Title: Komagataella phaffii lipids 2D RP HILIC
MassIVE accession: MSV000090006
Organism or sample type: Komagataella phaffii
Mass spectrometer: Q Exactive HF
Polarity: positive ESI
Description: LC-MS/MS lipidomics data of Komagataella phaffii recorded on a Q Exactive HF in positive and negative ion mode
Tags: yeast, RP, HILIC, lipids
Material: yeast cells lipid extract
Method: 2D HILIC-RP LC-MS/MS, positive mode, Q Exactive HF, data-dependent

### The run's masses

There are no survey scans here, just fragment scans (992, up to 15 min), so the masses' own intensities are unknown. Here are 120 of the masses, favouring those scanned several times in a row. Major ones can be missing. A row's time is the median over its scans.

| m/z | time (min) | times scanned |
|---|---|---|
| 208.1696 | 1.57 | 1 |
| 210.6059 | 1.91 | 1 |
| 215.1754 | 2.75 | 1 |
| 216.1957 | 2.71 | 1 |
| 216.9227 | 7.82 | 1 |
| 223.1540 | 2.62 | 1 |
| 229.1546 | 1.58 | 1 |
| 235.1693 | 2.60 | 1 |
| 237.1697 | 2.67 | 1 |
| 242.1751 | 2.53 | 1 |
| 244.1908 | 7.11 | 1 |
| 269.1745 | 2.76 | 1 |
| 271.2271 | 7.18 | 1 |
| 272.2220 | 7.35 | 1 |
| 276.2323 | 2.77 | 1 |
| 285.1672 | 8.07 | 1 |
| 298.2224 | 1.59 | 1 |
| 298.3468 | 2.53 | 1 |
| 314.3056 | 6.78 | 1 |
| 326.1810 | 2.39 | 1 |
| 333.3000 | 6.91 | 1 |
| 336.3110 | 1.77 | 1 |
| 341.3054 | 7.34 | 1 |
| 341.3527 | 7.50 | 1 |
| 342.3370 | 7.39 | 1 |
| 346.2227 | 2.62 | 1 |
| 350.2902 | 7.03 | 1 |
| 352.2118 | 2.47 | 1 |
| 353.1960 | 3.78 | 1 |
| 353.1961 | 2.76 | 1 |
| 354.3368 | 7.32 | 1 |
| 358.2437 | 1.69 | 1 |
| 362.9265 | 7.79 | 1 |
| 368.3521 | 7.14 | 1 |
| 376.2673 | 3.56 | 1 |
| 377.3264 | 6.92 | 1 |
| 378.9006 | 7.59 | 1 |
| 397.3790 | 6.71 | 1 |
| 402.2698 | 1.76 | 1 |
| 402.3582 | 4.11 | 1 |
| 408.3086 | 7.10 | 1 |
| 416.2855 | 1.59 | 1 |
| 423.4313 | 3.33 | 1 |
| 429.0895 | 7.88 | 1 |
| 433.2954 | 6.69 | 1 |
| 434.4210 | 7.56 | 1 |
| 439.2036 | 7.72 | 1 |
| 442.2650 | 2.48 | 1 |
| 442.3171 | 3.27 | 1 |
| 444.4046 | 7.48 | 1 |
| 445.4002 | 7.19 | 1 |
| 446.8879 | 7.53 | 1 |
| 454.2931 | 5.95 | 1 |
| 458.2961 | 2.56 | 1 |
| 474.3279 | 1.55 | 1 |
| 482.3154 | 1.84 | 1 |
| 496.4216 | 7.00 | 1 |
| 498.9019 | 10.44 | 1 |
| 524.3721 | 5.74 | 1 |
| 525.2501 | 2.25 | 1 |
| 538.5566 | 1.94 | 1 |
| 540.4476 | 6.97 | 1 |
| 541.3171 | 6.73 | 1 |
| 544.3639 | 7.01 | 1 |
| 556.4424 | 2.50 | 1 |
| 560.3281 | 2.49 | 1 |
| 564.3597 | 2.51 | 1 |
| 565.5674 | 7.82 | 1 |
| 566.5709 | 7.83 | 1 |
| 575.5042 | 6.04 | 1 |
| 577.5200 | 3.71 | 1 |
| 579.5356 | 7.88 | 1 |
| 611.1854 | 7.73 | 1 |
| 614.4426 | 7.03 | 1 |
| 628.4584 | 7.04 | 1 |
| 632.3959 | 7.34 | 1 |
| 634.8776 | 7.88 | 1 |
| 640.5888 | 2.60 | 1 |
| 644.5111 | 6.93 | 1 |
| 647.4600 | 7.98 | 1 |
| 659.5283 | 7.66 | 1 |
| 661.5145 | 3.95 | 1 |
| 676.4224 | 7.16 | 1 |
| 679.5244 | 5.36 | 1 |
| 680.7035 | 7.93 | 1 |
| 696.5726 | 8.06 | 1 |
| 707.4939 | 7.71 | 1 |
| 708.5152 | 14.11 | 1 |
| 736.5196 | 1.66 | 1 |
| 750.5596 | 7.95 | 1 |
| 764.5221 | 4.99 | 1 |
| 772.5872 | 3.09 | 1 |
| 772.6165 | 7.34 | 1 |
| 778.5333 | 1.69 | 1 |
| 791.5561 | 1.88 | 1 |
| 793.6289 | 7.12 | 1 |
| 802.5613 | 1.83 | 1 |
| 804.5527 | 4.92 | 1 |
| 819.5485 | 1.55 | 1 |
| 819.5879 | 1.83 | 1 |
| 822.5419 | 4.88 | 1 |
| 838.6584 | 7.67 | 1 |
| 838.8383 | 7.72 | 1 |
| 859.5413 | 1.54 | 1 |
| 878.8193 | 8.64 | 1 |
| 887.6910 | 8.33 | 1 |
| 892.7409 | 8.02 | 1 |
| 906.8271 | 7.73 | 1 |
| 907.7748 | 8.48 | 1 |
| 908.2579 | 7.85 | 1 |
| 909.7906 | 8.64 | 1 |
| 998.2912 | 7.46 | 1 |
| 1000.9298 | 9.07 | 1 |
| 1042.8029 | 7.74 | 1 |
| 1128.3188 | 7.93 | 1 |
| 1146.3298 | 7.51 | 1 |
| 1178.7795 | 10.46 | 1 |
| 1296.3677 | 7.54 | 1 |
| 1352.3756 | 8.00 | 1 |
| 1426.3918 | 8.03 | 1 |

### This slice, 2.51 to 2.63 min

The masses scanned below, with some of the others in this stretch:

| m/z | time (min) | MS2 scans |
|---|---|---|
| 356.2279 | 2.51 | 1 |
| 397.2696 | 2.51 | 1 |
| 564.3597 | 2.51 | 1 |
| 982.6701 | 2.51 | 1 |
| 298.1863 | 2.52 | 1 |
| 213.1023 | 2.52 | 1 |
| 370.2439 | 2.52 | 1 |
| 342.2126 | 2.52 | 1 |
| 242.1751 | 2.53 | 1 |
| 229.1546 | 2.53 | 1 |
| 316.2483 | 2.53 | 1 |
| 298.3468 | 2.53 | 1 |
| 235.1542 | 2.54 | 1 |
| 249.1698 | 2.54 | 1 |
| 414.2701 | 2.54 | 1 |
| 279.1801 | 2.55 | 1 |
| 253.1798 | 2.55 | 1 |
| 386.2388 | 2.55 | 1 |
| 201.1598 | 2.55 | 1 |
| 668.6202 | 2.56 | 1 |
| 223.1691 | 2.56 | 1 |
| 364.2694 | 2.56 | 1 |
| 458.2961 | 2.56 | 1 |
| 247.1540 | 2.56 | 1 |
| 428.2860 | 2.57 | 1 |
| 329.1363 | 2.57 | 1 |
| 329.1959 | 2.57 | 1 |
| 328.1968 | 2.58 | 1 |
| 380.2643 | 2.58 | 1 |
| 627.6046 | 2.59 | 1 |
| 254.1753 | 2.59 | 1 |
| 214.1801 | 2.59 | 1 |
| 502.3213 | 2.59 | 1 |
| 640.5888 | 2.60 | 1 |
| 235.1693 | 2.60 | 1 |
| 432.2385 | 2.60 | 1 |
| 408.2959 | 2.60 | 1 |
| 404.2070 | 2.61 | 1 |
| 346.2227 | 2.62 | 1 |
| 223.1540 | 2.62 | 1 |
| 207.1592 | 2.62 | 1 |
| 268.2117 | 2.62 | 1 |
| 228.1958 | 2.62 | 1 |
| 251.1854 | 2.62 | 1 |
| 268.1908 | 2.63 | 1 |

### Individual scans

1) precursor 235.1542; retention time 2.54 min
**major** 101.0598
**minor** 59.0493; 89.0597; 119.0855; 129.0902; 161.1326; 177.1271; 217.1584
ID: C11H23O5+; most likely C11H22O5 as [M+H]+. No structure assigned.
Annotated peaks: 59.0493 C3H7O+ loss of C8H16O4; 101.0598 C5H9O2+ loss of C6H14O3

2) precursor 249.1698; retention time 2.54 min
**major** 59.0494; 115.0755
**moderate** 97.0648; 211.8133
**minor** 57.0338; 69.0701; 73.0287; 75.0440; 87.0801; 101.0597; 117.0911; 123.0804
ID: C12H25O5+; most likely C12H24O5 as [M+H]+. No structure assigned. Class: Organooxygen compounds.
Annotated peaks: 57.0338 C3H5O+ loss of C9H20O4; 59.0494 C3H7O+ loss of C9H18O4; 75.0440 C3H7O2+ loss of C9H18O3; 97.0648 C6H9O+; 115.0755 C6H11O2+ loss of C6H14O3; 117.0911 C6H13O2+ loss of C6H12O3

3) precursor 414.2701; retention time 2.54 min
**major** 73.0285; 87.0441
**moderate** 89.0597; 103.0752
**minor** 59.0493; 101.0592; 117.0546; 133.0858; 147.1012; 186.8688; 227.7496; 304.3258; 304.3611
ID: Best ion formula, uncertain: C18H40NO9+.
Annotated peaks: 59.0493 C3H7O+; 73.0285 C3H5O2+; 87.0441 C4H7O2+; 89.0597 C4H9O2+; 101.0592 C5H9O2+; 103.0752 C5H11O2+; 117.0546 C5H9O3+; 133.0858 C6H13O3+; 147.1012 C7H15O3+

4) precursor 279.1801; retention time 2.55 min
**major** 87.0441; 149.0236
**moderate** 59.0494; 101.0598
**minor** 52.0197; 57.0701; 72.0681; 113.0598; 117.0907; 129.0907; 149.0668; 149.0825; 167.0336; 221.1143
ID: C13H27O6+; most likely C13H26O6 as [M+H]+. No structure assigned.
Structure candidates for C13H26O6 [M+H]+, most likely first: CC(O)COC(C)COC(C)COC(C)COC=O (in silico): 11%; CC(COC(C)COC(C)COC(C)CO)OC=O (in silico): 3%; something else: 86%
Annotated peaks: 59.0494 C3H7O+; 87.0441 C4H7O2+ loss of C9H20O4; 101.0598 C5H9O2+ loss of C8H18O4; 117.0907 C6H13O2+ loss of C7H14O4; 129.0907 C7H13O2+ loss of C6H14O4

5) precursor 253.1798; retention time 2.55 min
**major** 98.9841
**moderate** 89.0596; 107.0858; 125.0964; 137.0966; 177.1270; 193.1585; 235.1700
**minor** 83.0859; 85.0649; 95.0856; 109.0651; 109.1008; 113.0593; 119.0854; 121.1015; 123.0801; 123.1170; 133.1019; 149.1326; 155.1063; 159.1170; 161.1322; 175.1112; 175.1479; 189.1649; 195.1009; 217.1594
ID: C15H25O3+; most likely C15H24O3 as [M+H]+. No structure assigned.
Structure candidates for C15H24O3 [M+H]+, most likely first: 7-methylidene-10-oxo-4-propan-2-ylundec-5-enoic acid, C=C(C=CC(CCC(=O)O)C(C)C)CCC(C)=O: 5%; CC(=O)CCC(C1=CC(C)(O)CCC1=O)C(C)C: 4%; CC(=O)CCC1C(=O)C=C(C(C)(C)O)CCC1C: 4%; something else: 87%
Annotated peaks: 83.0859 C6H11+ loss of C9H14O3; 85.0649 C5H9O+ loss of C10H16O2; 95.0856 C7H11+ loss of C8H14O3; 107.0858 C8H11+ loss of C7H14O3; 109.0651 C7H9O+ loss of C8H16O2; 109.1008 C8H13+ loss of C7H12O3; 113.0593 C6H9O2+ loss of C9H16O; 119.0854 C9H11+ loss of C6H14O3; 121.1015 C9H13+ loss of C6H12O3; 123.0801 C8H11O+ loss of C7H14O2; 123.1170 C9H15+ loss of C6H10O3; 125.0964 C8H13O+ loss of C7H12O2; 133.1019 C10H13+ loss of C5H12O3; 137.0966 C9H13O+ loss of C6H12O2; 149.1326 C11H17+ loss of C4H8O3; 155.1063 C9H15O2+ loss of C6H10O; 159.1170 C12H15+; 161.1322 C12H17+ loss of C3H8O3; 175.1112 C12H15O+; 175.1479 C13H19+ loss of C2H6O3; 177.1270 C12H17O+ loss of C3H8O2; 189.1649 C14H21+ loss of CH2O2 + H2O; 193.1585 C13H21O+ loss of C2H4O2; 195.1009 C11H15O3+ loss of C4H10; 217.1594 C15H21O+ loss of 2 H2O; 235.1700 C15H23O2+ loss of H2O

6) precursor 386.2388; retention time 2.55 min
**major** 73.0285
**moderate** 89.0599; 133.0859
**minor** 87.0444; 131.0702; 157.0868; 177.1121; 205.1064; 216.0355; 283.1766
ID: Best ion formula, uncertain: C16H36NO9+. This spectrum alone may not be enough to confirm it.
Structure candidates for C16H32O9 [M+NH4]+, most likely first: COCCOCCOCCOCCOCCOCCOCCOC=O: 27%; something else: 73%
Annotated peaks: 73.0285 C3H5O2+; 87.0444 C4H7O2+; 89.0599 C4H9O2+; 131.0702 C6H11O3+; 133.0859 C6H13O3+; 157.0868 C8H13O3+; 177.1121 C8H17O4+; 205.1064 C9H17O5+; 216.0355 C4H10NO9+ loss of C12H26; 283.1766 C12H27O7+ loss of C4H9NO2

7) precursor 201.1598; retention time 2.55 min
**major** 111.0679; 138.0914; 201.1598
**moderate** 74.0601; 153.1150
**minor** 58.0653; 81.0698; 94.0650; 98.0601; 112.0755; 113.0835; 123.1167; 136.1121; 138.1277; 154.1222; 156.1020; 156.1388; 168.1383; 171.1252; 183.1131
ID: Best ion formula, uncertain: C10H21N2O2+.
Annotated peaks: 74.0601 C3H8NO+ loss of C7H13NO; 81.0698 C6H9+ loss of C4H12N2O2; 94.0650 C6H8N+; 98.0601 C5H8NO+ loss of C5H13NO; 112.0755 C6H10NO+ loss of C4H11NO; 123.1167 C9H15+ loss of CH6N2O2; 136.1121 C9H14N+; 138.0914 C8H12NO+; 138.1277 C9H16N+ loss of CH5NO2; 154.1222 C9H16NO+ loss of CH5NO; 156.1020 C8H14NO2+ loss of C2H7N; 201.1598 C10H21N2O2+ precursor

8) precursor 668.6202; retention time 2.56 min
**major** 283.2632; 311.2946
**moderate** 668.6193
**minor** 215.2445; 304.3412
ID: Best ion formula, uncertain: C41H82NO5+.
Annotated peaks: 283.2632 C18H35O2+; 311.2946 C20H39O2+; 668.6193 C41H82NO5+ precursor

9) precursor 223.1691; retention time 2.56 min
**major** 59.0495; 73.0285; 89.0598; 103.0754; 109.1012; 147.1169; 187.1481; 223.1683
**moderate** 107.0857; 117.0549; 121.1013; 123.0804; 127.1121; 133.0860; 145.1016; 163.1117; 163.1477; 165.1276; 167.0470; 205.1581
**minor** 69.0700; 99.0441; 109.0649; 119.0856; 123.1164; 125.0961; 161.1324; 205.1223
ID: C14H23O2+; most likely C14H22O2 as [M+H]+. No structure assigned.
Annotated peaks: 59.0495 C3H7O+ loss of C11H16O; 69.0700 C5H9+ loss of C9H14O2; 73.0285 C3H5O2+ loss of C11H18; 99.0441 C5H7O2+ loss of C9H16; 103.0754 C5H11O2+ loss of C9H12; 107.0857 C8H11+ loss of C6H12O2; 109.0649 C7H9O+ loss of C7H14O; 109.1012 C8H13+ loss of C6H10O2; 119.0856 C9H11+ loss of C5H12O2; 121.1013 C9H13+ loss of C5H10O2; 123.0804 C8H11O+ loss of C6H12O; 123.1164 C9H15+ loss of C5H8O2; 125.0961 C8H13O+ loss of C6H10O; 127.1121 C8H15O+ loss of C6H8O; 145.1016 C11H13+; 147.1169 C11H15+ loss of C3H8O2; 161.1324 C12H17+ loss of C2H6O2; 163.1117 C11H15O+ loss of C3H8O; 163.1477 C12H19+ loss of C2H4O2; 165.1276 C11H17O+ loss of C3H6O; 187.1481 C14H19+ loss of 2 H2O; 205.1581 C14H21O+ loss of H2O; 223.1683 C14H23O2+ precursor

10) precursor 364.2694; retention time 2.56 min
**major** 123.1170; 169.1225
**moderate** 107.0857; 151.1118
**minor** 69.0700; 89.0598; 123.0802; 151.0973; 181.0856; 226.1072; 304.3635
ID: Level 4: C18H34O6 | [M+NH4]+.
Annotated peaks: 89.0598 C4H9O2+; 107.0857 C8H11+; 123.0802 C8H11O+; 123.1170 C9H15+; 151.0973 C6H15O4+; 151.1118 C10H15O+; 169.1225 C10H17O2+

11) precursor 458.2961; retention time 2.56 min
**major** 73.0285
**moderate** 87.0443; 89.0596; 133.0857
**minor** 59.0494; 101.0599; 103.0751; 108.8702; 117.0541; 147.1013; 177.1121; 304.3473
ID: Best ion formula, uncertain: C20H44NO10+. This spectrum alone may not be enough to confirm it.
Annotated peaks: 59.0494 C3H7O+; 73.0285 C3H5O2+; 87.0443 C4H7O2+; 89.0596 C4H9O2+; 101.0599 C5H9O2+; 103.0751 C5H11O2+; 117.0541 C5H9O3+; 133.0857 C6H13O3+; 147.1013 C7H15O3+; 177.1121 C8H17O4+

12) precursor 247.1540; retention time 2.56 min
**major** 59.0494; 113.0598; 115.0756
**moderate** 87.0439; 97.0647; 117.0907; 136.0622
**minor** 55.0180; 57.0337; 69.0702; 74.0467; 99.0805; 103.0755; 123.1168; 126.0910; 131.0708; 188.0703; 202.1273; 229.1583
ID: C12H23O5+; most likely C12H22O5 as [M+H]+. No structure assigned.
Annotated peaks: 55.0180 C3H3O+ loss of C9H20O4; 57.0337 C3H5O+ loss of C9H18O4; 59.0494 C3H7O+ loss of C9H16O4; 69.0702 C5H9+ loss of C7H14O5; 87.0439 C4H7O2+ loss of C8H16O3; 97.0647 C6H9O+ loss of C6H14O4; 99.0805 C6H11O+ loss of C6H12O4; 103.0755 C5H11O2+ loss of C7H12O3; 113.0598 C6H9O2+ loss of C6H14O3; 115.0756 C6H11O2+ loss of C6H12O3; 117.0907 C6H13O2+ loss of C6H10O3; 123.1168 C9H15+ loss of C3H8O5; 131.0708 C6H11O3+ loss of C6H12O2

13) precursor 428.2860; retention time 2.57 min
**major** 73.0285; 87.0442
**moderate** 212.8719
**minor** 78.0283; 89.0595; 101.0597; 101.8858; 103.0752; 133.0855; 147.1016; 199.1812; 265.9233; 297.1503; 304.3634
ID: Fragments with one fitting formula: 89.0595 C4H9O2+, 87.0442 C4H7O2+, 73.0285 C3H5O2+.

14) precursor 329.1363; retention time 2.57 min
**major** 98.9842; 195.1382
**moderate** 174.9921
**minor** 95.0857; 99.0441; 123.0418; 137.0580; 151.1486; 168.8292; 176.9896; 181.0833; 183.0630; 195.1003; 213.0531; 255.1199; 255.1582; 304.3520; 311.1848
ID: Ranked ion formulas (unconfirmed): C17H22NaO5+ 0.21.

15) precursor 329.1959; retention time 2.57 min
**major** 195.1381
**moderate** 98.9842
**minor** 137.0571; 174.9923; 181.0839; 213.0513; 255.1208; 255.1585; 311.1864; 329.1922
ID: Best ion formula, uncertain: C17H29O6+.
Annotated peaks: 195.1381 C12H19O2+ loss of C5H10O4; 255.1585 C14H23O4+ loss of C3H6O2; 311.1864 C17H27O5+ loss of H2O; 329.1922 C17H29O6+ precursor

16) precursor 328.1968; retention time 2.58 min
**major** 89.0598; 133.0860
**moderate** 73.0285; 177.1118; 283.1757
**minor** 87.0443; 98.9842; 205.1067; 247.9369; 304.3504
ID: [M+NH4]+ of C13H26O8, probably O=COCCOCCOCCOCCOCCOCCO. Class: Carboxylic acids and derivatives.
Structure candidates for C13H26O8 [M+NH4]+, most likely first: O=COCCOCCOCCOCCOCCOCCO: 74%; something else: 26%
Annotated peaks: 73.0285 C3H5O2+; 87.0443 C4H7O2+; 89.0598 C4H9O2+ (piece *CCOCCO); 133.0860 C6H13O3+ (piece *CCOCCOCCO); 177.1118 C8H17O4+ (piece *CCOCCOCCOCCO); 283.1757 C12H27O7+ loss of CH3NO

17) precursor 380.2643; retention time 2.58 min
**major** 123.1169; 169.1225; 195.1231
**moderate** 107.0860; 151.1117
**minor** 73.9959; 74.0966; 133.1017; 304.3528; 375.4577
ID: Formula only (level 4): ion C18H38NO7+; adduct uncertain.
Annotated peaks: 107.0860 C8H11+; 123.1169 C9H15+; 133.1017 C10H13+; 151.1117 C10H15O+; 169.1225 C10H17O2+; 195.1231 C8H19O5+ loss of C10H19NO2

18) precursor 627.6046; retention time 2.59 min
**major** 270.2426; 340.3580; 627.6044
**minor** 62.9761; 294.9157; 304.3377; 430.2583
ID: Best ion formula, uncertain: C38H79N2O4+.
Annotated peaks: 270.2426 C16H32NO2+; 340.3580 C22H46NO+; 627.6044 C38H79N2O4+ precursor

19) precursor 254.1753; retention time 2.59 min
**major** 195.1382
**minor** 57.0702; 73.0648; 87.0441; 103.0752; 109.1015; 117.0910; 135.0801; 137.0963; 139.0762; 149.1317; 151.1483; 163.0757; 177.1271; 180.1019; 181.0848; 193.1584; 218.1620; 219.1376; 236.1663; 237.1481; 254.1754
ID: Ion formula C14H24NO3+; adduct and structure open.
Annotated peaks: 57.0702 C4H9+ loss of C10H15NO3; 87.0441 C4H7O2+ loss of C10H17NO; 117.0910 C6H13O2+ loss of C8H11NO; 137.0963 C9H13O+ loss of C5H11NO2; 149.1317 C11H17+ loss of C3H7NO3; 177.1271 C12H17O+ loss of C2H7NO2; 180.1019 C10H14NO2+ loss of C4H10O; 193.1584 C13H21O+ loss of CH3NO2; 195.1382 C12H19O2+ loss of C2H5NO; 219.1376 C14H19O2+ loss of H2O + NH3; 237.1481 C14H21O3+ loss of NH3; 254.1754 C14H24NO3+ precursor

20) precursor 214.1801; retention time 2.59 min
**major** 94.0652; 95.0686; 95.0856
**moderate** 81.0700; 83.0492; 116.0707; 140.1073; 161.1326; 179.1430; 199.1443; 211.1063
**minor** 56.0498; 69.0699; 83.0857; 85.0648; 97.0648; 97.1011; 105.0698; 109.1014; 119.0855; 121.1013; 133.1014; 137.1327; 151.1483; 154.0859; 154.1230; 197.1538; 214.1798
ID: C12H24NO2+; most likely C12H23NO2 as [M+H]+. No structure assigned.
Annotated peaks: 56.0498 C3H6N+ loss of C9H18O2; 69.0699 C5H9+ loss of C7H15NO2; 81.0700 C6H9+ loss of C6H15NO2; 83.0492 C5H7O+ loss of C7H17NO; 83.0857 C6H11+ loss of C6H13NO2; 85.0648 C5H9O+ loss of C7H15NO; 94.0652 C6H8N+; 95.0856 C7H11+ loss of C5H13NO2; 97.0648 C6H9O+ loss of C6H15NO; 97.1011 C7H13+ loss of C5H11NO2; 109.1014 C8H13+ loss of C4H11NO2; 116.0707 C5H10NO2+ loss of C7H14; 119.0855 C9H11+; 121.1013 C9H13+; 133.1014 C10H13+; 137.1327 C10H17+ loss of C2H7NO2; 140.1073 C8H14NO+ loss of C4H10O; 151.1483 C11H19+ loss of CH5NO2; 154.1230 C9H16NO+ loss of C3H8O; 161.1326 C12H17+ loss of 2 H2O + NH3; 179.1430 C12H19O+ loss of H2O + NH3; 197.1538 C12H21O2+ loss of NH3; 214.1798 C12H24NO2+ precursor

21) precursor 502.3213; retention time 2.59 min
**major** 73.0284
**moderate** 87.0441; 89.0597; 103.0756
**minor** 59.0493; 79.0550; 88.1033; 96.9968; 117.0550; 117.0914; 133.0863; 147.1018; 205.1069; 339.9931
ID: Ranked ion formulas (unconfirmed): C26H48NO6S+ 0.35. Fragments with one fitting formula: 147.1018 C7H15O3+, 133.0863 C6H13O3+, 117.0550 C5H9O3+, 103.0756 C5H11O2+, 89.0597 C4H9O2+, 87.0441 C4H7O2+, 73.0284 C3H5O2+, 59.0493 C3H7O+. Commonly read as 89.0597 (polyethylene glycol unit), though other structures fit.

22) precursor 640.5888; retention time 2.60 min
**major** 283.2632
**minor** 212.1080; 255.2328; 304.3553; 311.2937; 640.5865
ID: Best ion formula, uncertain: C39H78NO5+.
Annotated peaks: 255.2328 C16H31O2+; 283.2632 C18H35O2+; 311.2937 C20H39O2+; 640.5865 C39H78NO5+ precursor

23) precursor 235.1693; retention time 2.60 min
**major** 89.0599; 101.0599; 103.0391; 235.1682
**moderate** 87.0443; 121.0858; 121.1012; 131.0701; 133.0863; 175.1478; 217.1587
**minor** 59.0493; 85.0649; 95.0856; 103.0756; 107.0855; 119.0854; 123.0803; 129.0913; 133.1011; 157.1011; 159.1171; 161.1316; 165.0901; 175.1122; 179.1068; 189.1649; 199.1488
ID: Comes out with scan 5, and together they fit one molecule, C15H24O3, as [M+H]+ there and [M+H-H2O]+ here. That would make the ion C15H23O2+.
Annotated peaks: 59.0493 C3H7O+ loss of C12H16O; 85.0649 C5H9O+ loss of C10H14O; 87.0443 C4H7O2+ loss of C11H16; 95.0856 C7H11+ loss of C8H12O2; 101.0599 C5H9O2+ loss of C10H14; 103.0756 C5H11O2+ loss of C10H12; 107.0855 C8H11+ loss of C7H12O2; 119.0854 C9H11+ loss of C6H12O2; 121.1012 C9H13+ loss of C6H10O2; 123.0803 C8H11O+ loss of C7H12O; 129.0913 C7H13O2+ loss of C8H10; 133.1011 C10H13+ loss of C5H10O2; 157.1011 C12H13+; 159.1171 C12H15+ loss of C3H8O2; 165.0901 C10H13O2+ loss of C5H10; 175.1122 C12H15O+ loss of C3H8O; 175.1478 C13H19+ loss of C2H4O2; 179.1068 C11H15O2+ loss of C4H8; 189.1649 C14H21+ loss of CH2O2; 199.1488 C15H19+ loss of 2 H2O; 217.1587 C15H21O+ loss of H2O; 235.1682 C15H23O2+ precursor

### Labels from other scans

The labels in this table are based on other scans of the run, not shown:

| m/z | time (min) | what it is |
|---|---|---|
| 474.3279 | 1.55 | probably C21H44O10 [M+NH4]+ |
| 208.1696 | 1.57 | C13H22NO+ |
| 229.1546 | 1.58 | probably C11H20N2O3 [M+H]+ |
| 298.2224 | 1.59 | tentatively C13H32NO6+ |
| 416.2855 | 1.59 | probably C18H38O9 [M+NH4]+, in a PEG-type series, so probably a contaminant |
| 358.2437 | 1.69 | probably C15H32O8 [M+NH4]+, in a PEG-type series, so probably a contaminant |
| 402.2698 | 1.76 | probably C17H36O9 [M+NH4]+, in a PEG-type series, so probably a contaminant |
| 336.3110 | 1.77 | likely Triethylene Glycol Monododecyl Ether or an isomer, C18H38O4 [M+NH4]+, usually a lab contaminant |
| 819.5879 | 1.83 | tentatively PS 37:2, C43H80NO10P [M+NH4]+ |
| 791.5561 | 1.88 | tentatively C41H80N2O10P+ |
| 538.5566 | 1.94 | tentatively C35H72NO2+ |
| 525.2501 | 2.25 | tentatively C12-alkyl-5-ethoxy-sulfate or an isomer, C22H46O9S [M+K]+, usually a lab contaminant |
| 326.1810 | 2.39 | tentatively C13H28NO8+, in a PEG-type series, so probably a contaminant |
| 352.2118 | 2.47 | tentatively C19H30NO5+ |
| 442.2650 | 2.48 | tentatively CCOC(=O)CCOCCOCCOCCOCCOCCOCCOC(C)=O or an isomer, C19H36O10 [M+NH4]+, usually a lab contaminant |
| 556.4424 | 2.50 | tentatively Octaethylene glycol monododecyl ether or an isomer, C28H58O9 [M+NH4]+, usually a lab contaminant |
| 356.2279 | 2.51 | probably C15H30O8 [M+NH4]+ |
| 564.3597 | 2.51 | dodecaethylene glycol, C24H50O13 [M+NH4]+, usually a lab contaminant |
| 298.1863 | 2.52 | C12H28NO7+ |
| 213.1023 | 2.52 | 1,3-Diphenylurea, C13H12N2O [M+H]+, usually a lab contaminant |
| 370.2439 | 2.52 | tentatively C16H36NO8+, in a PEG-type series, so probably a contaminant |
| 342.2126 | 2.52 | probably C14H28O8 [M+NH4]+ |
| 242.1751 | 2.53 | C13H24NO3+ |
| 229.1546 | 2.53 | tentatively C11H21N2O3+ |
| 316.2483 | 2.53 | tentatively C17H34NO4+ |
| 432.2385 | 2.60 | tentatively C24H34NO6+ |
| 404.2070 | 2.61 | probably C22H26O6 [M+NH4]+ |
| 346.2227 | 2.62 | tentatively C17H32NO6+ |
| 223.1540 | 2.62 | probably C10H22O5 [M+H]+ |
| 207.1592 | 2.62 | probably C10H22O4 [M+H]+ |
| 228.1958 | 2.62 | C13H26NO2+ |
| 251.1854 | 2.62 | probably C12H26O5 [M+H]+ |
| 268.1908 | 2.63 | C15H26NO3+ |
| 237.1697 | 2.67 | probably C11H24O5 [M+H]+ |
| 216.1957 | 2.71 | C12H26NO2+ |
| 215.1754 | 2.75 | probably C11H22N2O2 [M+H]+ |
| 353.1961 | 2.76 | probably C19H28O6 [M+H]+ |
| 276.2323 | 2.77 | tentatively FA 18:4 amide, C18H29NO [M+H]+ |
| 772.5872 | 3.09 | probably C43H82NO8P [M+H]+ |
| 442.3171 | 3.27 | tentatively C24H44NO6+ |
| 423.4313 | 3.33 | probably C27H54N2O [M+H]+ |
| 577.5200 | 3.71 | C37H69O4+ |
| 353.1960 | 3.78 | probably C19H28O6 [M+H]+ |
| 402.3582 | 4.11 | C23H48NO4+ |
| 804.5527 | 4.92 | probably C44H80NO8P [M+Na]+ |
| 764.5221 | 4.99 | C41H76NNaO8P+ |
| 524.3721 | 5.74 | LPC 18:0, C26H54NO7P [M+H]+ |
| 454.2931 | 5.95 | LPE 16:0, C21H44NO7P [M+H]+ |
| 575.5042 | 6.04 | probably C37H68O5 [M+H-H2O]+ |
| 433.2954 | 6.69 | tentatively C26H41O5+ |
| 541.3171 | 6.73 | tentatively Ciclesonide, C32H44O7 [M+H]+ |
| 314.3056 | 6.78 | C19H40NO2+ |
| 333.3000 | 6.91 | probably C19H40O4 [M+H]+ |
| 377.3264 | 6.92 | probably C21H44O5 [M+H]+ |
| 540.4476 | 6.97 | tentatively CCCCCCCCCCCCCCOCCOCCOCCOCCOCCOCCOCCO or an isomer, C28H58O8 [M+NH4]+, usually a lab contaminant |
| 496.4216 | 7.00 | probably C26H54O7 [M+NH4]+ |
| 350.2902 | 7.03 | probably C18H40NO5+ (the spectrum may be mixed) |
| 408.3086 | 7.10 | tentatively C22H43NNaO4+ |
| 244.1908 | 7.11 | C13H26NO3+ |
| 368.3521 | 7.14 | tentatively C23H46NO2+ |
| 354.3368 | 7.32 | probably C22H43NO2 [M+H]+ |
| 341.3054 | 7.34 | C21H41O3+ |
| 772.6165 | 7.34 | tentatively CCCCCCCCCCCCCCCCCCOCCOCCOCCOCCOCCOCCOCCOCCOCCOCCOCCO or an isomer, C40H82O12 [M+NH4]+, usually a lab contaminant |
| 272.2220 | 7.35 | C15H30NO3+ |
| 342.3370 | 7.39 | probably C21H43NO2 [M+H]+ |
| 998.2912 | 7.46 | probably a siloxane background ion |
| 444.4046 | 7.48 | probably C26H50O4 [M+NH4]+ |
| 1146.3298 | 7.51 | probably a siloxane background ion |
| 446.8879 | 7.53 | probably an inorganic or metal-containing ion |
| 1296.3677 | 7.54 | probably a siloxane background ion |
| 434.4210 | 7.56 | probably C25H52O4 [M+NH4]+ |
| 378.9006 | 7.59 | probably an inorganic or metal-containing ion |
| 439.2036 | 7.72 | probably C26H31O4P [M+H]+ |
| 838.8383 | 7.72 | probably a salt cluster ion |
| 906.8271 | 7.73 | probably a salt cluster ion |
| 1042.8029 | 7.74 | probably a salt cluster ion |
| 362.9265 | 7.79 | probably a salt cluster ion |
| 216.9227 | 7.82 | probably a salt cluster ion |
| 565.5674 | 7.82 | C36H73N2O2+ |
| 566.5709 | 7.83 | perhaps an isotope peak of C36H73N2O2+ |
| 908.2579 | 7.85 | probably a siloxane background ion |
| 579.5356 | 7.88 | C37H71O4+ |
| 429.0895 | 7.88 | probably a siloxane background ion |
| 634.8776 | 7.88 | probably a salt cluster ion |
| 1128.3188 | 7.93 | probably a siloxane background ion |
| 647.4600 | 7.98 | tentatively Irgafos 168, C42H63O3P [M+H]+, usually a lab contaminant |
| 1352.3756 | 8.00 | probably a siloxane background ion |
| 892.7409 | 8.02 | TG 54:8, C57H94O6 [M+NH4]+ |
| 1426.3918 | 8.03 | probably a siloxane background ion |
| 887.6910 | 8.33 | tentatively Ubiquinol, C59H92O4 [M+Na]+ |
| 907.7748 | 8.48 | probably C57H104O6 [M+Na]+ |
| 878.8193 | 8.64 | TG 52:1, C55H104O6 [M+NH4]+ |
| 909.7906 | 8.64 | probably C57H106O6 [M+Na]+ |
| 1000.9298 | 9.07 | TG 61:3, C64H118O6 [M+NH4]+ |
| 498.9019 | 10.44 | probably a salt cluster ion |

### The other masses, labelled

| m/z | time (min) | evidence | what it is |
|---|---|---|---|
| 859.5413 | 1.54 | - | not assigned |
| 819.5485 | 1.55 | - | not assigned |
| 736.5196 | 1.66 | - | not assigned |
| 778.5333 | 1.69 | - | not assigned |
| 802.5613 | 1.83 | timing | probably [M+H]+ of the molecule that gives 819.5879 (tentatively PS 37:2) |
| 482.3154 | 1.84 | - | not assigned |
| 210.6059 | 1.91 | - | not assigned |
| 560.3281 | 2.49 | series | likely a PEG-type polymer or detergent, one of a series with steps of C2H4O |
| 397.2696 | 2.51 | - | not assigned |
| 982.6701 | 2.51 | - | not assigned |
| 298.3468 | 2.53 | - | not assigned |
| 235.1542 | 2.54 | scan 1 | probably C11H22O5 [M+H]+ |
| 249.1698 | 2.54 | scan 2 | probably C12H24O5 [M+H]+ |
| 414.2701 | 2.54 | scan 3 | tentatively C18H40NO9+, in a PEG-type series, so probably a contaminant |
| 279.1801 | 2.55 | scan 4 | probably C13H26O6 [M+H]+ |
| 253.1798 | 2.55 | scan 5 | probably C15H24O3 [M+H]+ |
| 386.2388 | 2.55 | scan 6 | tentatively C16H36NO9+ |
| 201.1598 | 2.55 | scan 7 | tentatively C10H21N2O2+ |
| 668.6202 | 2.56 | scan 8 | tentatively C41H82NO5+ |
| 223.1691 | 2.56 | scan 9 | probably C14H22O2 [M+H]+ |
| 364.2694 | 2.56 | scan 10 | probably C18H34O6 [M+NH4]+ |
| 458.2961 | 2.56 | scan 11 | tentatively C20H44NO10+, in a PEG-type series, so probably a contaminant |
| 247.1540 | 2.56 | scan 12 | probably C12H22O5 [M+H]+ |
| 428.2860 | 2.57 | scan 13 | not assigned |
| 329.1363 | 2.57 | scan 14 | not assigned |
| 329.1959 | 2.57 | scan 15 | tentatively C17H29O6+ |
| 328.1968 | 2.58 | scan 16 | likely O=COCCOCCOCCOCCOCCOCCO, C13H26O8 [M+NH4]+, usually a lab contaminant |
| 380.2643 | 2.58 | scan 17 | C18H38NO7+ |
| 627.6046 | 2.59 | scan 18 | tentatively C38H79N2O4+ |
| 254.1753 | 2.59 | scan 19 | C14H24NO3+ |
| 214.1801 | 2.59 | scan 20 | probably C12H23NO2 [M+H]+ |
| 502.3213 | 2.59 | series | likely a PEG-type polymer or detergent, one of a series with steps of C2H4O |
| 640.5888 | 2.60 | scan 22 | tentatively C39H78NO5+ |
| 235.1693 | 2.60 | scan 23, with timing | probably [M+H-H2O]+ of the molecule that gives 253.1798 (C15H24O3) |
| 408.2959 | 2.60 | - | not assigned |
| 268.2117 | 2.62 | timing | probably [M+NH4]+ of the molecule that gives 251.1854 (C12H26O5) |
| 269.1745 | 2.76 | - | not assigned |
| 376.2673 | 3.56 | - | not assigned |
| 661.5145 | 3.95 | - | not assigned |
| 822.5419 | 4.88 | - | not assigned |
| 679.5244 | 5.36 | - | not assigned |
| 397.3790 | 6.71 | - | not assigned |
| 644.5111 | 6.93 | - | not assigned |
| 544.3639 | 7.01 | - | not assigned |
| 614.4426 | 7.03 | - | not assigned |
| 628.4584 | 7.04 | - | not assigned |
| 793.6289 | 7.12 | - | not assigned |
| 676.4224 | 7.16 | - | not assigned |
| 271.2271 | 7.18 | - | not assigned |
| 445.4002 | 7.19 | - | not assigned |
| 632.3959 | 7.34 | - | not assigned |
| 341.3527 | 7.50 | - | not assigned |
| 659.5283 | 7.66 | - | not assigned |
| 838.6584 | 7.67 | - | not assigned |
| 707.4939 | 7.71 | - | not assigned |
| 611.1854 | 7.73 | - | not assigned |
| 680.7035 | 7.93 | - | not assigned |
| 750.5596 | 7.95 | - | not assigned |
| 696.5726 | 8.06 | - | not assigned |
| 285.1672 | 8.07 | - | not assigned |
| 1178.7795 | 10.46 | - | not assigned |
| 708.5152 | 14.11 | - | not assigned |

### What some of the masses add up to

- At 1.83 min, 2 masses probably come from one molecule, tentatively PS 37:2 (C43H80NO10P): 819.5879 [M+NH4]+ and 802.5613 [M+H]+.
- At 2.55 min, 2 masses probably come from one molecule, C15H24O3: 253.1798 [M+H]+ and 235.1693 [M+H-H2O]+.
- At 2.62 min, 2 masses probably come from one molecule, C12H26O5: 251.1854 [M+H]+ and 268.2117 [M+NH4]+.